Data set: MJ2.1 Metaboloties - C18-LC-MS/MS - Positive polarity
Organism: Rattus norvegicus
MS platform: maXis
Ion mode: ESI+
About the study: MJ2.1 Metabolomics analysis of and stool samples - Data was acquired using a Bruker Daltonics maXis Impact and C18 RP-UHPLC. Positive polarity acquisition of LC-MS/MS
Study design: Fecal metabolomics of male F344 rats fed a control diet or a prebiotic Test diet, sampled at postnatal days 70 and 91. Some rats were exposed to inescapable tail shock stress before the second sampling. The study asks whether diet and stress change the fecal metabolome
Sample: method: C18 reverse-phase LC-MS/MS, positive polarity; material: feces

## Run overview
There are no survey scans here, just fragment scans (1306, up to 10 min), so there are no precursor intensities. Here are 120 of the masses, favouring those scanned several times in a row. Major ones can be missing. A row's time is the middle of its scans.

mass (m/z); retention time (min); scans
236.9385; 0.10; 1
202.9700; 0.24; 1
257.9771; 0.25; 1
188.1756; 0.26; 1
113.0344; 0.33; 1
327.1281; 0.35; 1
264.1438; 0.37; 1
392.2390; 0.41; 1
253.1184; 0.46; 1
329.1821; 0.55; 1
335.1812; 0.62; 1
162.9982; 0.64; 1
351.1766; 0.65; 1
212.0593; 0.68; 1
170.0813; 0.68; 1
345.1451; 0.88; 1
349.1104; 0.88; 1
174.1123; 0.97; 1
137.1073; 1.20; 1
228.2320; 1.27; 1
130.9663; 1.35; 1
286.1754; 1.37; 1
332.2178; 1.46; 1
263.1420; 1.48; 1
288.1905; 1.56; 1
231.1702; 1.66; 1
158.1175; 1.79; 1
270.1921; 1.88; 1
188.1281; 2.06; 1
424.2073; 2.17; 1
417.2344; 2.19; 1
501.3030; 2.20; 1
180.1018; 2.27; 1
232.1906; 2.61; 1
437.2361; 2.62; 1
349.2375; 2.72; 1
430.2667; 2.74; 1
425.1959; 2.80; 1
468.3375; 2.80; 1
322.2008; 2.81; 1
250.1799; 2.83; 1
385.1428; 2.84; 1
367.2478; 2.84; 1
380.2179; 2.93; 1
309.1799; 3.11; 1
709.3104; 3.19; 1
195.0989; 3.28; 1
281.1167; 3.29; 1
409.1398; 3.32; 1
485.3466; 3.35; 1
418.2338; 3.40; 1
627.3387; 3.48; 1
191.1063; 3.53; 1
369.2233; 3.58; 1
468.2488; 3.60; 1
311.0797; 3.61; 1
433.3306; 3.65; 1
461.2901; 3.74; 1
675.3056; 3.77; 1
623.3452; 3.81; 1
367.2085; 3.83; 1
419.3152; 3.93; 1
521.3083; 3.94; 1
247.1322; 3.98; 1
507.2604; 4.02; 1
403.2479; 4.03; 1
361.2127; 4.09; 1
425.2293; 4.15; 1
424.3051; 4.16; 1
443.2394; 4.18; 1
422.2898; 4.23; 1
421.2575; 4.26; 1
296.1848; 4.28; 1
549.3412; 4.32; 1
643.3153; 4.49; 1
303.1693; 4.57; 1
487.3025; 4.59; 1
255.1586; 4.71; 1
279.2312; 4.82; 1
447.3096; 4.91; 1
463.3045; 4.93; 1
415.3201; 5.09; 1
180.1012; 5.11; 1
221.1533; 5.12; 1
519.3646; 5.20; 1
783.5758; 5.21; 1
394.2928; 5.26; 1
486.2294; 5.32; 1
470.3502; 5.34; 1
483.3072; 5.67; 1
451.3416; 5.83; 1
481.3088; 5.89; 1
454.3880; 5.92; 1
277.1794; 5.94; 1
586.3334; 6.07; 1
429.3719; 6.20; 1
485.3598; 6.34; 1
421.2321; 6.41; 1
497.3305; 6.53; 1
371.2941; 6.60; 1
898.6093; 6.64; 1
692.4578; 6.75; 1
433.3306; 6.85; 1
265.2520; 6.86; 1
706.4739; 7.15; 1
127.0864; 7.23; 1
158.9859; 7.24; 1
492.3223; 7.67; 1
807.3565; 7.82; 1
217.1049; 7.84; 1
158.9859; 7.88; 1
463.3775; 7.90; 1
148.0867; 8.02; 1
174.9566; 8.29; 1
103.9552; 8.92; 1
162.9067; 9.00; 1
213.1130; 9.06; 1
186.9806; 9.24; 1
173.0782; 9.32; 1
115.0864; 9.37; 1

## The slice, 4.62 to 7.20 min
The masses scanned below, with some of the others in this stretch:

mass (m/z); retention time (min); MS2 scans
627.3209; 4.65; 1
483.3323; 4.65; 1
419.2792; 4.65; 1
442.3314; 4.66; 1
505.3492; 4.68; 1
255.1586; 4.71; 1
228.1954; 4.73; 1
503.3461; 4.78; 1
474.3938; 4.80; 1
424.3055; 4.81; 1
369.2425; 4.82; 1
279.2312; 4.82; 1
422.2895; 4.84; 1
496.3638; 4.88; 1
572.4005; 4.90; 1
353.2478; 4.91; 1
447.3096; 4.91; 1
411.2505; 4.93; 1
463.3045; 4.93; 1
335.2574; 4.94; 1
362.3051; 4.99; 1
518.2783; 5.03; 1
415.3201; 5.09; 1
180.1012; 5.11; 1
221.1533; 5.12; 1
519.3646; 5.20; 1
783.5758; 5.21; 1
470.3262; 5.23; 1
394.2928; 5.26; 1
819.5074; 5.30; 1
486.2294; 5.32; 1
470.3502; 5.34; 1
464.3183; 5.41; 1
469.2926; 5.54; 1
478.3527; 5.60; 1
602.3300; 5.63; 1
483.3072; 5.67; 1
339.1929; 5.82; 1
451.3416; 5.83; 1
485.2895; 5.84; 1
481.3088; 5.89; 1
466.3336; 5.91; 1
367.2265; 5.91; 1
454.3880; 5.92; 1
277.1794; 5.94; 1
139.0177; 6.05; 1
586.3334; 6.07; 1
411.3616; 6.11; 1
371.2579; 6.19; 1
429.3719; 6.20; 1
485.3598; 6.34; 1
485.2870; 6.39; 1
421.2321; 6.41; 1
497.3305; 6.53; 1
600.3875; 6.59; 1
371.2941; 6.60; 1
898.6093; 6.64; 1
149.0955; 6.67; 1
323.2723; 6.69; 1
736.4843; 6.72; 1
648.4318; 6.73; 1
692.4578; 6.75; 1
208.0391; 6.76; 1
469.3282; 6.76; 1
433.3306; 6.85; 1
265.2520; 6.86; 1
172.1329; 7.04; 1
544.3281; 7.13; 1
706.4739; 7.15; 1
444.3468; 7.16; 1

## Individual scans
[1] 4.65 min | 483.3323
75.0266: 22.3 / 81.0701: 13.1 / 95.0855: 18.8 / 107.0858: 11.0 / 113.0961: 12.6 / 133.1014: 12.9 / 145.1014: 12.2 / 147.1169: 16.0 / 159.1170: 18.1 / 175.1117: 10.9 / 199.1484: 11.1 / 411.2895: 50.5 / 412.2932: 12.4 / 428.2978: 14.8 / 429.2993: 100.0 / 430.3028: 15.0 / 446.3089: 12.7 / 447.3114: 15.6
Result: C27H47O7+; most likely C27H46O7 as [M+H]+. No structure assigned. Confidence 0.91. Likely class: Steroids and steroid derivatives.
Annotated peaks:
m/z 81.0701 C6H9+
m/z 95.0855 C7H11+
m/z 107.0858 C8H11+
m/z 113.0961 C7H13O+
m/z 133.1014 C10H13+
m/z 145.1014 C11H13+
m/z 147.1169 C11H15+
m/z 159.1170 C12H15+
m/z 175.1117 C12H15O+
m/z 199.1484 C15H19+
m/z 411.2895 C27H39O3+
m/z 429.2993 C27H41O4+ (loss of 3 H2O)
m/z 447.3114 C27H43O5+ (loss of 2 H2O)

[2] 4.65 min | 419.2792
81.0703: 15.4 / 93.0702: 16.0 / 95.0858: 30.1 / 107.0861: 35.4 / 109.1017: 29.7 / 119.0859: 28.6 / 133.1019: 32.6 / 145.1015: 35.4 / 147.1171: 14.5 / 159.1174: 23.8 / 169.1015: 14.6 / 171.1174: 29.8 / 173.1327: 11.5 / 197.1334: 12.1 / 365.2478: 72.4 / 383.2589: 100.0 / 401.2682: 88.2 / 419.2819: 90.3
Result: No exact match. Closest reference: cholic acid, CC(CCC(=O)O)C1CCC2C3C(O)CC4CC(O)CCC4(C)C3CC(O)C12C ([M+H-H2O]+ 391.2843), shifted by +27.9949 (+CO). Ion formula C25H39O5+. The formula is firmer than the structure.
Annotated peaks:
m/z 81.0703 C6H9+
m/z 93.0702 C7H9+
m/z 95.0858 C7H11+
m/z 107.0861 C8H11+
m/z 109.1017 C8H13+
m/z 119.0859 C9H11+
m/z 133.1019 C10H13+
m/z 145.1015 C11H13+
m/z 147.1171 C11H15+
m/z 159.1174 C12H15+
m/z 171.1174 C13H15+
m/z 173.1327 C13H17+
m/z 365.2478 C25H33O2+ (loss of 3 H2O)
m/z 383.2589 C25H35O3+ (loss of 2 H2O)
m/z 401.2682 C25H37O4+ (loss of H2O)
m/z 419.2819 precursor

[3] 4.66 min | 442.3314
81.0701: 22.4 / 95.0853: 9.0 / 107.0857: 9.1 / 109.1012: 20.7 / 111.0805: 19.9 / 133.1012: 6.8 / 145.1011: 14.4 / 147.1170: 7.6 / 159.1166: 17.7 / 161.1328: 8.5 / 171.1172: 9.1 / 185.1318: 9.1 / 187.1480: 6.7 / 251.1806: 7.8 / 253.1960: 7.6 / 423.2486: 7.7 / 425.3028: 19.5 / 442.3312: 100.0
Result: Composition C28H44NO3+; not identified further. Confidence 0.99.
Annotated peaks:
m/z 81.0701 C6H9+
m/z 95.0853 C7H11+
m/z 107.0857 C8H11+
m/z 109.1012 C8H13+
m/z 111.0805 C7H11O+
m/z 133.1012 C10H13+
m/z 145.1011 C11H13+
m/z 147.1170 C11H15+
m/z 159.1166 C12H15+
m/z 161.1328 C12H17+
m/z 171.1172 C13H15+
m/z 185.1318 C14H17+
m/z 187.1480 C14H19+
m/z 253.1960 C19H25+ (loss of C9H19NO3)
m/z 442.3312 precursor

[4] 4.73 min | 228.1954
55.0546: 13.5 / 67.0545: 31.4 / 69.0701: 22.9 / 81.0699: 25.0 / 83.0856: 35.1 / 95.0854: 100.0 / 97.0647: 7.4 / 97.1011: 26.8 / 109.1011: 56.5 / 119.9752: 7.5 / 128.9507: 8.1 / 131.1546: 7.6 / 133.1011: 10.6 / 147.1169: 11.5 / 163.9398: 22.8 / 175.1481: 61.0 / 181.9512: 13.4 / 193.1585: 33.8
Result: Composition C13H26NO2+; not identified further. Confidence 1.00.
Annotated peaks:
m/z 55.0546 C4H7+ (loss of C9H19NO2)
m/z 67.0545 C5H7+ (loss of C8H19NO2)
m/z 69.0701 C5H9+ (loss of C8H17NO2)
m/z 81.0699 C6H9+ (loss of C7H17NO2)
m/z 83.0856 C6H11+ (loss of C7H15NO2)
m/z 95.0854 C7H11+ (loss of C6H15NO2)
m/z 97.0647 C6H9O+ (loss of C7H17NO)
m/z 97.1011 C7H13+ (loss of C6H13NO2)
m/z 109.1011 C8H13+ (loss of C5H13NO2)
m/z 133.1011 C10H13+
m/z 147.1169 C11H15+
m/z 175.1481 C13H19+ (loss of 2 H2O + NH3)
m/z 193.1585 C13H21O+ (loss of H2O + NH3)

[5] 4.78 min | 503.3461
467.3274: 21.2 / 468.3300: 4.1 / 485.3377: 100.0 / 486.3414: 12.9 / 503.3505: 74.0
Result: Candidate ion formulas, none certain: C29H47N2O5+ 0.77. Under C29H47N2O5+: assigned product ions: 485.3377 C29H45N2O4+, 467.3274 C29H43N2O3+. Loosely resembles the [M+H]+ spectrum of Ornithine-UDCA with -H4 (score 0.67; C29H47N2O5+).

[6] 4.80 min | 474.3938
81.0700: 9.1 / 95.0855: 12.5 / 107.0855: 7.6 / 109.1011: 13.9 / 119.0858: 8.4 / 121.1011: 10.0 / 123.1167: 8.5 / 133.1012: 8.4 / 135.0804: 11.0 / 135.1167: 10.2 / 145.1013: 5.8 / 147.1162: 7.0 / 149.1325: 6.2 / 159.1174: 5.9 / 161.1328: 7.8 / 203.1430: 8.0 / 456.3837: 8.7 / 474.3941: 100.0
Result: Composition C30H52NO3+; not identified further. Confidence 1.00.
Annotated peaks:
m/z 81.0700 C6H9+
m/z 95.0855 C7H11+
m/z 107.0855 C8H11+
m/z 109.1011 C8H13+
m/z 119.0858 C9H11+
m/z 121.1011 C9H13+
m/z 123.1167 C9H15+
m/z 133.1012 C10H13+
m/z 135.0804 C9H11O+
m/z 135.1167 C10H15+
m/z 145.1013 C11H13+
m/z 147.1162 C11H15+
m/z 149.1325 C11H17+
m/z 159.1174 C12H15+
m/z 161.1328 C12H17+
m/z 203.1430 C14H19O+
m/z 456.3837 C30H50NO2+ (loss of H2O)
m/z 474.3941 precursor

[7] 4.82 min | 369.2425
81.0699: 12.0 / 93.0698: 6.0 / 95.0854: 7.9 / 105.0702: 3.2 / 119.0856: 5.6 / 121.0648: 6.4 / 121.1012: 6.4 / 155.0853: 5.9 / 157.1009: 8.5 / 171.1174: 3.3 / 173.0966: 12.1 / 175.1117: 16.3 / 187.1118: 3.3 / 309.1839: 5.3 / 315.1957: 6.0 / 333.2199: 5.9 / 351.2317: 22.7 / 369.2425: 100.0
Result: Composition C24H33O3+; not identified further. Confidence 1.00. Likely class: Steroids and steroid derivatives.
Annotated peaks:
m/z 81.0699 C6H9+
m/z 93.0698 C7H9+
m/z 95.0854 C7H11+
m/z 105.0702 C8H9+
m/z 119.0856 C9H11+
m/z 121.0648 C8H9O+
m/z 121.1012 C9H13+
m/z 155.0853 C12H11+
m/z 157.1009 C12H13+
m/z 171.1174 C13H15+ (loss of C11H18O3)
m/z 173.0966 C12H13O+ (loss of C12H20O2)
m/z 175.1117 C12H15O+ (loss of C12H18O2)
m/z 187.1118 C13H15O+ (loss of C11H18O2)
m/z 309.1839 C21H25O2+ (loss of C3H8O)
m/z 315.1957 C20H27O3+ (loss of C4H6)
m/z 333.2199 C24H29O+ (loss of 2 H2O)
m/z 351.2317 C24H31O2+ (loss of H2O)
m/z 369.2425 precursor

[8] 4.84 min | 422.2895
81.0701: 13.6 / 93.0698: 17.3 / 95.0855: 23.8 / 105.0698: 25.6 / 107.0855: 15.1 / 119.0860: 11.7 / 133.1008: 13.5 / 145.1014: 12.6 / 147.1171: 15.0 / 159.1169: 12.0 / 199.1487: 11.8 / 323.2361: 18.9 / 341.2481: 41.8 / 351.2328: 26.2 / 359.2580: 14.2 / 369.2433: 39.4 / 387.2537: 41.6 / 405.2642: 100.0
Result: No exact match. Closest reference: Dehydrocholic acid, CC(CCC(=O)O)C1CCC2C3C(=O)CC4CC(=O)CCC4(C)C3CC(=O)C12C ([M+NH4]+ 420.2744), shifted by +2.0157 (+H2). So [M+NH4]+ of C24H36O5. The formula is firmer than the structure.
Annotated peaks:
m/z 93.0698 C7H9+
m/z 95.0855 C7H11+
m/z 105.0698 C8H9+
m/z 107.0855 C8H11+
m/z 119.0860 C9H11+
m/z 133.1008 C10H13+
m/z 145.1014 C11H13+
m/z 147.1171 C11H15+
m/z 159.1169 C12H15+
m/z 199.1487 C15H19+
m/z 323.2361 C23H31O+
m/z 341.2481 C23H33O2+
m/z 351.2328 C24H31O2+
m/z 369.2433 C24H33O3+ (loss of 2 H2O + NH3)
m/z 387.2537 C24H35O4+ (loss of H2O + NH3)
m/z 405.2642 C24H37O5+ (loss of NH3)

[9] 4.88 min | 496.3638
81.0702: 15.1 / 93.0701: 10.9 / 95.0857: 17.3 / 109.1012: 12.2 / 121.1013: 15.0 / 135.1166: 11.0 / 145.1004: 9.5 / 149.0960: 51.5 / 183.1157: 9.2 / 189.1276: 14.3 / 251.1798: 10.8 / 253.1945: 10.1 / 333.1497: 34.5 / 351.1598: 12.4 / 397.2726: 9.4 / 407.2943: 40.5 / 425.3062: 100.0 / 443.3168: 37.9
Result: C28H50NO6+; most likely C28H46O6 as [M+NH4]+. No structure assigned. Confidence 0.93. Likely class: Steroids and steroid derivatives.
Annotated peaks:
m/z 81.0702 C6H9+
m/z 93.0701 C7H9+
m/z 95.0857 C7H11+
m/z 109.1012 C8H13+
m/z 121.1013 C9H13+
m/z 135.1166 C10H15+
m/z 145.1004 C11H13+
m/z 149.0960 C10H13O+
m/z 189.1276 C13H17O+
m/z 251.1798 C19H23+
m/z 253.1945 C19H25+
m/z 397.2726 C26H37O3+
m/z 407.2943 C28H39O2+
m/z 425.3062 C28H41O3+
m/z 443.3168 C28H43O4+ (loss of 2 H2O + NH3)

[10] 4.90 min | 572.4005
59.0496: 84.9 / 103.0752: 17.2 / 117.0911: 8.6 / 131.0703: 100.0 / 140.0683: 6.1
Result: C27H58NO11+; most likely C27H54O11 as [M+NH4]+. No structure assigned. Confidence 0.99.
Annotated peaks:
m/z 59.0496 C3H7O+
m/z 103.0752 C5H11O2+
m/z 117.0911 C6H13O2+
m/z 131.0703 C6H11O3+
Ranked candidates for C27H54O11 [M+NH4]+:
CC(O)COC(C)COC(C)COC(C)COC(C)COC(C)COC(C)COC(C)COC(C)C(=O)O (in silico) (0.10)
CC(O)COC(C)COC(C)COC(C)C(=O)OC(C)COC(C)COC(C)COC(C)COC(C)CO (0.08)
CC(O)COC(C)COC(C)COC(C)COC(C)COC(C)COC(C)COC(C)COCCC(=O)O (0.07)
none of these (0.75)

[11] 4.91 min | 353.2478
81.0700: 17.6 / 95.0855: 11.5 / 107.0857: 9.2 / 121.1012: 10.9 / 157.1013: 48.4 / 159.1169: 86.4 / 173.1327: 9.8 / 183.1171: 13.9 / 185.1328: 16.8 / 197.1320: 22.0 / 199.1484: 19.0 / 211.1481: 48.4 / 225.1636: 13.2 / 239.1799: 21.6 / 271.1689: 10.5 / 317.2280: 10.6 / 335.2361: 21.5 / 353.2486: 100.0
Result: Composition C24H33O2+; not identified further. Confidence 0.99. Likely class: Steroids and steroid derivatives.
Annotated peaks:
m/z 81.0700 C6H9+
m/z 95.0855 C7H11+
m/z 107.0857 C8H11+
m/z 121.1012 C9H13+
m/z 157.1013 C12H13+ (loss of C12H20O2)
m/z 159.1169 C12H15+ (loss of C12H18O2)
m/z 173.1327 C13H17+ (loss of C11H16O2)
m/z 183.1171 C14H15+ (loss of C10H18O2)
m/z 185.1328 C14H17+ (loss of C10H16O2)
m/z 197.1320 C15H17+ (loss of C9H16O2)
m/z 199.1484 C15H19+ (loss of C9H14O2)
m/z 211.1481 C16H19+ (loss of C8H14O2)
m/z 225.1636 C17H21+ (loss of C7H12O2)
m/z 239.1799 C18H23+ (loss of C6H10O2)
m/z 271.1689 C18H23O2+ (loss of C6H10)
m/z 335.2361 C24H31O+ (loss of H2O)
m/z 353.2486 precursor

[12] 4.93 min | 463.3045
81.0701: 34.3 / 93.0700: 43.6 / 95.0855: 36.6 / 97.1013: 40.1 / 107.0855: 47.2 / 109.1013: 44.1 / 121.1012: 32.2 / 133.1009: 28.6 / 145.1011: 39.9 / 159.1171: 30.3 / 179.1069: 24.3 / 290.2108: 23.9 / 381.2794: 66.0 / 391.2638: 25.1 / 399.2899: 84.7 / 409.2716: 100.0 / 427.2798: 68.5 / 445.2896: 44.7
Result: Composition C27H43O6+; not identified further. Confidence 1.00.
Annotated peaks:
m/z 81.0701 C6H9+
m/z 93.0700 C7H9+
m/z 95.0855 C7H11+
m/z 97.1013 C7H13+
m/z 107.0855 C8H11+
m/z 109.1013 C8H13+
m/z 121.1012 C9H13+
m/z 133.1009 C10H13+
m/z 145.1011 C11H13+
m/z 159.1171 C12H15+
m/z 179.1069 C11H15O2+
m/z 381.2794 C26H37O2+
m/z 391.2638 C27H35O2+
m/z 399.2899 C26H39O3+ (loss of CH2O2 + H2O)

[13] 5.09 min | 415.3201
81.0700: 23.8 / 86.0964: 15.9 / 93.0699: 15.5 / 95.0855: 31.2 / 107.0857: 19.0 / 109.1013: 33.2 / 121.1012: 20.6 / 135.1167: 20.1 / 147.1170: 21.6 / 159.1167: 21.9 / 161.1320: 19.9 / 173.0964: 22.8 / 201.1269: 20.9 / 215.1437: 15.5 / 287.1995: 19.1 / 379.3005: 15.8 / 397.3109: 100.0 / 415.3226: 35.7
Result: Neutral losses: H2O to 397.3109, 2 H2O to 379.3005. Small ions: 161.1320 C12H17+, 159.1167 C12H15+, 147.1170 C11H15+, 135.1167 C10H15+, 121.1012 C9H13+, 109.1013 C8H13+, 107.0857 C8H11+, 95.0855 C7H11+, 93.0699 C7H9+, 86.0964 C5H12N+, 81.0700 C6H9+.

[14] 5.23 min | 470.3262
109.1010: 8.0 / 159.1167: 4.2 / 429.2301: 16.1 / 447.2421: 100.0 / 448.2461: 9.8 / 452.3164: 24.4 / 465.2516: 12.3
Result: Best ion formula, uncertain: C29H44NO4+. Some main peaks are unassigned, so the spectrum may be mixed.

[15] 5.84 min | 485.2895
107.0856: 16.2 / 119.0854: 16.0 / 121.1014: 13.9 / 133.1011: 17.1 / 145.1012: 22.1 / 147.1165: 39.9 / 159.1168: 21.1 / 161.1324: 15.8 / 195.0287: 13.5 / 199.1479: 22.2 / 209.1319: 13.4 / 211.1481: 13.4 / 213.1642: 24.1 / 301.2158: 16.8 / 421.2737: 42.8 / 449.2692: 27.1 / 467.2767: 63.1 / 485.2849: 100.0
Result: Neutral losses: 2 H2O to 449.2692, CH2O2 + H2O to 421.2737. Small ions: 161.1324 C12H17+, 159.1168 C12H15+, 147.1165 C11H15+, 145.1012 C11H13+, 133.1011 C10H13+, 121.1014 C9H13+, 119.0854 C9H11+, 107.0856 C8H11+.

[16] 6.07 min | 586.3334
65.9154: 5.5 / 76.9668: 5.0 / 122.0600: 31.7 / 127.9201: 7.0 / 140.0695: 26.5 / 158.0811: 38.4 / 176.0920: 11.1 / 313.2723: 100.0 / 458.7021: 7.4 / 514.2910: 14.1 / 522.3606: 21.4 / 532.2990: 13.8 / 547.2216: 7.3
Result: Best ion formula, uncertain: C26H53NO11P+.

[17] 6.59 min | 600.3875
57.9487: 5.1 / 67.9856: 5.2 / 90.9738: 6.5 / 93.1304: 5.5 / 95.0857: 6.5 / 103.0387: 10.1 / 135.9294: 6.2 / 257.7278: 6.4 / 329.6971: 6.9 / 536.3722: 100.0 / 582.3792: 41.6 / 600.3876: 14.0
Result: Neutral losses: H2O to 582.3792, CH2O2 + H2O to 536.3722. Candidate ion formulas, none certain: C35H54NO7+ 0.87. Top candidate: [M+H]+ of C35H53NO7. Under C35H54NO7+: fragments: 582.3792 C35H52NO6+, 536.3722 C34H50NO4+, 103.0387 C4H7O3+, 95.0857 C7H11+.

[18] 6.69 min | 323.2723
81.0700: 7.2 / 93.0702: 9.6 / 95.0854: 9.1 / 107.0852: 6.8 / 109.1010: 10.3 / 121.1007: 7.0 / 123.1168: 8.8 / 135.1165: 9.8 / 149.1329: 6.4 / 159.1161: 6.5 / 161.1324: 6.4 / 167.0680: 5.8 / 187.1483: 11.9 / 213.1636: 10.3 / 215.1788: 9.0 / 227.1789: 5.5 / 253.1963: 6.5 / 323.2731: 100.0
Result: Composition C24H35+; not identified further. Confidence 0.99.
Annotated peaks:
m/z 81.0700 C6H9+
m/z 93.0702 C7H9+
m/z 95.0854 C7H11+
m/z 107.0852 C8H11+
m/z 109.1010 C8H13+
m/z 121.1007 C9H13+
m/z 123.1168 C9H15+
m/z 135.1165 C10H15+ (loss of C14H20)
m/z 149.1329 C11H17+ (loss of C13H18)
m/z 159.1161 C12H15+ (loss of C12H20)
m/z 161.1324 C12H17+ (loss of C12H18)
m/z 187.1483 C14H19+ (loss of C10H16)
m/z 213.1636 C16H21+ (loss of C8H14)
m/z 215.1788 C16H23+ (loss of C8H12)
m/z 227.1789 C17H23+ (loss of C7H12)
m/z 323.2731 precursor

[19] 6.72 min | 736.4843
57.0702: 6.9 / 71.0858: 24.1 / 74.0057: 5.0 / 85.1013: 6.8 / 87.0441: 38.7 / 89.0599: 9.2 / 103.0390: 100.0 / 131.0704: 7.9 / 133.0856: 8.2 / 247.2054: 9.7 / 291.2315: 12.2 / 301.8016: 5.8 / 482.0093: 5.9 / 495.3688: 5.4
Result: C37H70NO13+; most likely C37H66O13 as [M+NH4]+. No structure assigned. Confidence 0.97. Likely class: Phenol ethers.
Annotated peaks:
m/z 57.0702 C4H9+
m/z 71.0858 C5H11+
m/z 85.1013 C6H13+
m/z 87.0441 C4H7O2+
m/z 89.0599 C4H9O2+
m/z 103.0390 C4H7O3+
m/z 131.0704 C6H11O3+
m/z 133.0856 C6H13O3+
m/z 247.2054 C17H27O+
m/z 291.2315 C19H31O2+
m/z 495.3688 C29H51O6+
Ranked candidates for C37H66O13 [M+NH4]+:
CCCCCCCCCc1ccc(OCCOCCOCCOCCOCCOCCOCCOCCOCCOCCOCC(=O)O)cc1 (0.45)
CCC(C)CCC(CC)c1ccc(OCCOCCOCCOCCOCCOCCOCCOCCOCCOCCOCC(=O)O)cc1 (0.07)
none of these (0.48)

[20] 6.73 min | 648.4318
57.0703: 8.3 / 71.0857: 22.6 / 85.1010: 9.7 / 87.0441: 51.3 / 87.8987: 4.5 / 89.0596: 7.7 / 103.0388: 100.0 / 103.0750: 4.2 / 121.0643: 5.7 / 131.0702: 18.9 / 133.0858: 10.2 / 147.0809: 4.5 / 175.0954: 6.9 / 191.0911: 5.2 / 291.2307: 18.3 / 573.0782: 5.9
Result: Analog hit: Nonoxynol-9 | CCCCCCCCCc1ccc(OCCOCCOCCOCCOCCOCCOCCOCCOCCO)cc1 | [M+NH4]+ | delta +13.9793 | +O -H2. Ion C33H62NO11+, neutral C33H58O11. The link is tentative.
Annotated peaks:
m/z 57.0703 C4H9+
m/z 71.0857 C5H11+
m/z 85.1010 C6H13+
m/z 87.0441 C4H7O2+
m/z 89.0596 C4H9O2+
m/z 103.0388 C4H7O3+
m/z 121.0643 C8H9O+
m/z 131.0702 C6H11O3+
m/z 133.0858 C6H13O3+
m/z 147.0809 C10H11O+
m/z 191.0911 C8H15O5+
m/z 291.2307 C19H31O2+

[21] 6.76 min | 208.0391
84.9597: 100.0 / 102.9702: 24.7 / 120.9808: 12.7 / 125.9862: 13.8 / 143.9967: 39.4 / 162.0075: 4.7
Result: Reads as calcium adduct ion (CaC7H10N3O2+). Confidence 0.80.

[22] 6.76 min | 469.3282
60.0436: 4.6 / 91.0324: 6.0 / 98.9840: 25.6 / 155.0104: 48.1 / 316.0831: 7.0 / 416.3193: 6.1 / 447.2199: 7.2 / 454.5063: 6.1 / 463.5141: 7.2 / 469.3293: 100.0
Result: Composition C28H46NaO4+; not identified further. This ion alone may not settle the call. Confidence 0.90.

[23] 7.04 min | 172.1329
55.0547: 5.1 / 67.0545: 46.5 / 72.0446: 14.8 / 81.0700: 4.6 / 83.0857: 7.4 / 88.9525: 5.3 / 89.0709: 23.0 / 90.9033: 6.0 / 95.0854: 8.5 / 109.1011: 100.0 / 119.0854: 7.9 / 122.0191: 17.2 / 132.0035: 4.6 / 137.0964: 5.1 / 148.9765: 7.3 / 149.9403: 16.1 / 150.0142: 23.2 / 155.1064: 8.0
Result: C9H18NO2+; most likely C9H14O2 as [M+NH4]+. No structure assigned. Confidence 0.93.
Annotated peaks:
m/z 55.0547 C4H7+ (loss of C5H11NO2)
m/z 67.0545 C5H7+ (loss of C4H11NO2)
m/z 81.0700 C6H9+ (loss of C3H9NO2)
m/z 83.0857 C6H11+ (loss of C3H7NO2)
m/z 95.0854 C7H11+ (loss of C2H7NO2)
m/z 109.1011 C8H13+ (loss of CH5NO2)
m/z 119.0854 C9H11+ (loss of 2 H2O + NH3)
m/z 137.0964 C9H13O+ (loss of H2O + NH3)
m/z 155.1064 C9H15O2+ (loss of NH3)

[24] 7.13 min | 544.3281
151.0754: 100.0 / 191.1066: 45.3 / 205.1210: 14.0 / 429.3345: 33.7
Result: C28H50NO7S+; most likely C28H46O7S as [M+NH4]+. No structure assigned. Confidence 0.98. Likely class: Prenol lipids.
Annotated peaks:
m/z 151.0754 C9H11O2+
m/z 191.1066 C12H15O2+
Ranked candidates for C28H46O7S [M+NH4]+:
Cc1c(OS(=O)(=O)O)cc2c(c1C)OC(C)(CCCC(C)CCCC(C)CCCC(C)C(=O)O)CC2 (in silico) (0.20)
Cc1c(OS(=O)(=O)O)cc2c(c1C)OC(C)(CCCCC(C)CCC(C)CCCC(C)C(=O)O)CC2 (0.03)
none of these (0.77)

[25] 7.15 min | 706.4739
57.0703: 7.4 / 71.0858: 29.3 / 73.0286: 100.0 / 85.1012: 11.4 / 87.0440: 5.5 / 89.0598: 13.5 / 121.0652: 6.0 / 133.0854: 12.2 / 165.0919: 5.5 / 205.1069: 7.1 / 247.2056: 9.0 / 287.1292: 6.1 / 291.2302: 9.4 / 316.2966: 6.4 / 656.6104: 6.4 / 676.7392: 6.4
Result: C36H68NO12+; most likely C36H64O12 as [M+NH4]+. No structure assigned. Confidence 0.92.
Annotated peaks:
m/z 57.0703 C4H9+
m/z 71.0858 C5H11+
m/z 73.0286 C3H5O2+
m/z 85.1012 C6H13+
m/z 87.0440 C4H7O2+
m/z 89.0598 C4H9O2+
m/z 121.0652 C8H9O+
m/z 133.0854 C6H13O3+
m/z 165.0919 C10H13O2+
m/z 205.1069 C9H17O5+
m/z 247.2056 C17H27O+
Ranked candidates for C36H64O12 [M+NH4]+:
CCCCCCCCCc1ccc(OCCOCCOCCOCCOCCOCCOCCOCCOCCOCCOC=O)cc1 (in silico) (0.15)
CCCCCCCCCc1ccc(OCCOCCOCCOCCOCCOCCOCCOCCOCCOCC(=O)OC)cc1 (0.08)
CCCCCCCCCc1ccc(OCCOCCOCCOCCOCCOCCOCCOCCOCCOCCC(=O)O)cc1 (0.07)
none of these (0.70)

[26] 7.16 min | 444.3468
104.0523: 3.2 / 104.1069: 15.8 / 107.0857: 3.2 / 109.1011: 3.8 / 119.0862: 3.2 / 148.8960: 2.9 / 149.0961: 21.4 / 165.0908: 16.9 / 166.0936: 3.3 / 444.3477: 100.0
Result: Best ion formula, uncertain: C28H46NO3+. Confidence 0.84.
Annotated peaks:
m/z 104.1069 C5H14NO+
m/z 107.0857 C8H11+
m/z 109.1011 C8H13+
m/z 119.0862 C9H11+
m/z 149.0961 C10H13O+
m/z 165.0908 C10H13O2+
m/z 444.3477 precursor

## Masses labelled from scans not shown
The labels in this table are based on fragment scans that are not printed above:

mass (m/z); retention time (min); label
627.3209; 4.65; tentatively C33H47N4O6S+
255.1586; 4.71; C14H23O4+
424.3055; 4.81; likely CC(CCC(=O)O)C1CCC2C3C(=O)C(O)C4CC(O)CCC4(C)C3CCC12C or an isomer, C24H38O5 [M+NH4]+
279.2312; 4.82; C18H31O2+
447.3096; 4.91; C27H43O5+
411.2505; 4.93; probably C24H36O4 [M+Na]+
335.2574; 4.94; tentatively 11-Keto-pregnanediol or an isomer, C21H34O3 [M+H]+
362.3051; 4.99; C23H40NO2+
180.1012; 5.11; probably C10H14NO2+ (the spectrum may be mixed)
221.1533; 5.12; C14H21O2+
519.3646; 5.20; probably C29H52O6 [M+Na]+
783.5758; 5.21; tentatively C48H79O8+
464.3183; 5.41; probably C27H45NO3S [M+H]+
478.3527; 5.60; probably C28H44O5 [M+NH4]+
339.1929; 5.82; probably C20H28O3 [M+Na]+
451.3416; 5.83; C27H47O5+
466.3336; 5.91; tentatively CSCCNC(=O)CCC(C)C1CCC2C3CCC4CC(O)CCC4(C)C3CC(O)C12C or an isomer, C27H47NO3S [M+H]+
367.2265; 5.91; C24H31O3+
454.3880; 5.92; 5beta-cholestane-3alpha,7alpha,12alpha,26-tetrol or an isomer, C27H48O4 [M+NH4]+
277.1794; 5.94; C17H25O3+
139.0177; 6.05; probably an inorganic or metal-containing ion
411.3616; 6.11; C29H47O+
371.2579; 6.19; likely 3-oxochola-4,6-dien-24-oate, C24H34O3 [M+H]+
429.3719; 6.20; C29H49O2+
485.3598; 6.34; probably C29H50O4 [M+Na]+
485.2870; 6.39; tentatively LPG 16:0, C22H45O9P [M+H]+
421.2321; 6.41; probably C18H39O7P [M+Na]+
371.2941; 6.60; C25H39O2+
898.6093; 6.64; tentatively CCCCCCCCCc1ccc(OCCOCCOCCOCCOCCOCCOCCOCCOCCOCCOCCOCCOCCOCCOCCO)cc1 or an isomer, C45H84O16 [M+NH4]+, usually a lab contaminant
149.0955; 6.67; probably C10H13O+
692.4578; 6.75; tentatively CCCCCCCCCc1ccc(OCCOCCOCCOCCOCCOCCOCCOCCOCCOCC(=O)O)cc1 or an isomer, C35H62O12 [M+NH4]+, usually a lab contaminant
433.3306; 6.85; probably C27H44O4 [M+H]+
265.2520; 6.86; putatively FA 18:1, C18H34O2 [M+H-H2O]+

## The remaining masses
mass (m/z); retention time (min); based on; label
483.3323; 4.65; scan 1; probably C27H46O7 [M+H]+
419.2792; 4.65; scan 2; C25H39O5+
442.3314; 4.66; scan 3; C28H44NO3+
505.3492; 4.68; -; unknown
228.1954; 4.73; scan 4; C13H26NO2+
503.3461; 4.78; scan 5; unknown
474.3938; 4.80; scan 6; C30H52NO3+
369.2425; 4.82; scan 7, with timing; probably [M+H-2H2O]+ of the molecule that gives 422.2895 (C24H36O5)
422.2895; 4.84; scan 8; probably C24H36O5 [M+NH4]+
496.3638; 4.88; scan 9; probably C28H46O6 [M+NH4]+
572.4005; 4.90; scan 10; probably C27H54O11 [M+NH4]+
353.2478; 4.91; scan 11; C24H33O2+
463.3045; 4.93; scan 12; C27H43O6+
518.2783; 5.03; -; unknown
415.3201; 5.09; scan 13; unknown
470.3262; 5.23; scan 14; tentatively C29H44NO4+ (the spectrum may be mixed)
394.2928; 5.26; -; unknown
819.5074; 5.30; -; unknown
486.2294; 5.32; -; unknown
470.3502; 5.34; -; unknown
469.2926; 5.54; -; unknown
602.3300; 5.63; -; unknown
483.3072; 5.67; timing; probably [M+Na]+ of the molecule that gives 478.3527 (C28H44O5)
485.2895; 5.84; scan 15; unknown
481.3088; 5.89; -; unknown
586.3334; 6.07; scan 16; tentatively C26H53NO11P+
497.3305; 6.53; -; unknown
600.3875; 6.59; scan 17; unknown
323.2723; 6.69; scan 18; C24H35+
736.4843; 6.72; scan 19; probably C37H66O13 [M+NH4]+
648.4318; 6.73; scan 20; probably C33H58O11 [M+NH4]+
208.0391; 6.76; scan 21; probably a calcium adduct ion
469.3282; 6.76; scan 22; probably C28H46NaO4+
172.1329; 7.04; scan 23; probably C9H14O2 [M+NH4]+
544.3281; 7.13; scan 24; probably C28H46O7S [M+NH4]+
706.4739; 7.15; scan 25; probably C36H64O12 [M+NH4]+
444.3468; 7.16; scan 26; tentatively C28H46NO3+

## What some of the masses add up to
- At 4.84 min, 2 masses probably come from one molecule, C24H36O5: 422.2895 [M+NH4]+ and 369.2425 [M+H-2H2O]+.
- At 5.60 min, 2 masses probably come from one molecule, C28H44O5: 478.3527 [M+NH4]+ and 483.3072 [M+Na]+.